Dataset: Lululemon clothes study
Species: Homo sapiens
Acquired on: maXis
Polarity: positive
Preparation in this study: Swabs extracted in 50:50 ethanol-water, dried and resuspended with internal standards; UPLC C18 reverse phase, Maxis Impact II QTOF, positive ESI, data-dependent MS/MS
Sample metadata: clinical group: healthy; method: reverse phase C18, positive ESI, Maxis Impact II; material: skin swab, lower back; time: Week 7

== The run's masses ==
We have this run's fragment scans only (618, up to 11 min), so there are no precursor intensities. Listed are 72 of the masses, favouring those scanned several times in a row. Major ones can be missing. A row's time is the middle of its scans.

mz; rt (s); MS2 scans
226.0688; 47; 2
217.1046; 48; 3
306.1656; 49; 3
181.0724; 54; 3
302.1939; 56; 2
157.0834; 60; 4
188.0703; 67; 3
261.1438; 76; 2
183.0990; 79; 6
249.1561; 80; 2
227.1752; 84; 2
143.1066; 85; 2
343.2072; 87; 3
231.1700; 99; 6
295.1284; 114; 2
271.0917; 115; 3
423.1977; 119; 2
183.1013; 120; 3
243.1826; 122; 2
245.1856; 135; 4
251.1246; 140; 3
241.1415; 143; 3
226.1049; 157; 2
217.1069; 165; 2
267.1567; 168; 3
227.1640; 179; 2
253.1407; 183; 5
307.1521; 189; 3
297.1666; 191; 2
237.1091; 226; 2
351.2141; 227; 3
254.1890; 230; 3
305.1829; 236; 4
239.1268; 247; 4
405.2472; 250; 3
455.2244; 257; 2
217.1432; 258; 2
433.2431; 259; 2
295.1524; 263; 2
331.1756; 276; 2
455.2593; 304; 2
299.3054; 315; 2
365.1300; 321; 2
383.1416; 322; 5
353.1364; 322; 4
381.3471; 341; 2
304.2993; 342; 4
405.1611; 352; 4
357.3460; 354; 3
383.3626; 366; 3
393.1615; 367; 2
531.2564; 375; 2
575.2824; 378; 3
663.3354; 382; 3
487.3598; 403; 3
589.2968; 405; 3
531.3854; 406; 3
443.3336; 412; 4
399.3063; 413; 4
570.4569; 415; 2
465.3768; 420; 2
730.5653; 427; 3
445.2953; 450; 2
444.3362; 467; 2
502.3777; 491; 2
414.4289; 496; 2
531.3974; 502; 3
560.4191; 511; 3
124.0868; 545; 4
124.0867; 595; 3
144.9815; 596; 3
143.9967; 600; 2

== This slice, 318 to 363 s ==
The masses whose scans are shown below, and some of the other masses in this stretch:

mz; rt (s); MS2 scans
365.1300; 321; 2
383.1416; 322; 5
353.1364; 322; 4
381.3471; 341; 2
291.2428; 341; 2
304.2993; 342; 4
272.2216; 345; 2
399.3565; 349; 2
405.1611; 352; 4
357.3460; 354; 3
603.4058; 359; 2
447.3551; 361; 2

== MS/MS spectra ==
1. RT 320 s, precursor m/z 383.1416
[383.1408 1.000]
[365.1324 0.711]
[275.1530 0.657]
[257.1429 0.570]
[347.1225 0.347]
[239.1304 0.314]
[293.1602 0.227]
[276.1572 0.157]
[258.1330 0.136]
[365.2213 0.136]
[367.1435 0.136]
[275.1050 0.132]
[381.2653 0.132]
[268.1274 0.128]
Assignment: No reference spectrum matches. Tentative formulas, best first: C17H23N2O8+, score 0.18. Neutral losses: H2O to 365.1324, 2 H2O to 347.1225.

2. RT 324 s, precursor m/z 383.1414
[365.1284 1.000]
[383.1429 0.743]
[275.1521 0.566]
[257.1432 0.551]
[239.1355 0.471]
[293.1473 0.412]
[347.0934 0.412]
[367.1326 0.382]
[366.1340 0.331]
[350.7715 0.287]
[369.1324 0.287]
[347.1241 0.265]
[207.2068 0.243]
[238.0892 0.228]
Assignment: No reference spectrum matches. No confident formula. Neutral losses: H2O to 365.1284.

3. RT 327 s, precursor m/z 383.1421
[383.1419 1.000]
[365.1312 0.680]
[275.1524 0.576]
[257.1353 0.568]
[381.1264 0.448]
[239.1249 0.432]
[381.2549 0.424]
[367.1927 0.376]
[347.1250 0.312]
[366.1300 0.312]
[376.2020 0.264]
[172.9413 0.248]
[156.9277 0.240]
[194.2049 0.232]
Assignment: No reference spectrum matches. Tentative formulas, best first: C17H23N2O8+, score 0.31. Neutral losses: H2O to 365.1312.

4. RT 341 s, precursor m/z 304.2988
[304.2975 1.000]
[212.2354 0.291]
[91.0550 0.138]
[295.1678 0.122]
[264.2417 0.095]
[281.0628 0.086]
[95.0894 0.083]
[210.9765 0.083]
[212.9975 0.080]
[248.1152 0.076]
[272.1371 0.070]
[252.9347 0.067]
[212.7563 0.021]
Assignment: [M]+ of C21H38N; a weak lead is Benzododecinium, CCCCCCCCCCCC[N+](C)(C)Cc1ccccc1 or something close to it.

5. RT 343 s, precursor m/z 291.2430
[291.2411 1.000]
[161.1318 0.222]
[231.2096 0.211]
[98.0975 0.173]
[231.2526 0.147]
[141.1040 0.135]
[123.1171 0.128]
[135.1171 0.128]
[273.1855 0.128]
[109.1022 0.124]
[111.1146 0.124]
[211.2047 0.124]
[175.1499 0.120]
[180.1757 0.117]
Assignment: Likely formula C18H30N2O ([M+H]+, ion C18H31N2O+). This scan alone may not settle the call.
Peak assignments:
- 98.0975 C6H12N+ (C12H19NO lost)
- 109.1022 C8H13+ (C10H18N2O lost)
- 123.1171 C9H15+ (C9H16N2O lost)
- 135.1171 C10H15+ (C8H16N2O lost)
- 141.1040 C7H13N2O+ (C11H18 lost)
- 161.1318 C12H17+ (C6H14N2O lost)
- 175.1499 C13H19+ (C5H12N2O lost)
- 180.1757 C12H22N+ (C6H9NO lost)
- 211.2047 C14H27O+ (C4H4N2 lost)
- 231.2096 C17H27+ (CH4N2O lost)
- 291.2411 C18H31N2O+ (precursor)

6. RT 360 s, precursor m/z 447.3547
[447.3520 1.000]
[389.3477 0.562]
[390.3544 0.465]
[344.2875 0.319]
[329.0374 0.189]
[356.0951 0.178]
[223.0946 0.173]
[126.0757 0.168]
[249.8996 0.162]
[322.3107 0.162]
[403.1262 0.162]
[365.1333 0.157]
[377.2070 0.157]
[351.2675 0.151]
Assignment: Ion formula probably C25H48N2NaO3+. Another ion of the same compound would help confirm this.

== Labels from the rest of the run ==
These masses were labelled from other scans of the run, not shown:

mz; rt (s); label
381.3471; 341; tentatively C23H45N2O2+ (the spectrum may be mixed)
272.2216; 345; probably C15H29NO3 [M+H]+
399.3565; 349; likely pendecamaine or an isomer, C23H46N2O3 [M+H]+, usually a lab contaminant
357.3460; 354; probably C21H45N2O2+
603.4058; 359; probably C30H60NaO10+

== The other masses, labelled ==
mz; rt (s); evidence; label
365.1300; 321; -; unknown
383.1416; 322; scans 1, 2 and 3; unknown
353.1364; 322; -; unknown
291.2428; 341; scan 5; probably C18H30N2O [M+H]+
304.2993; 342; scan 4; tentatively Benzododecinium or an isomer, C21H38N [M]+, usually a lab contaminant
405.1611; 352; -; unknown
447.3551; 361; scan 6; tentatively C25H48N2NaO3+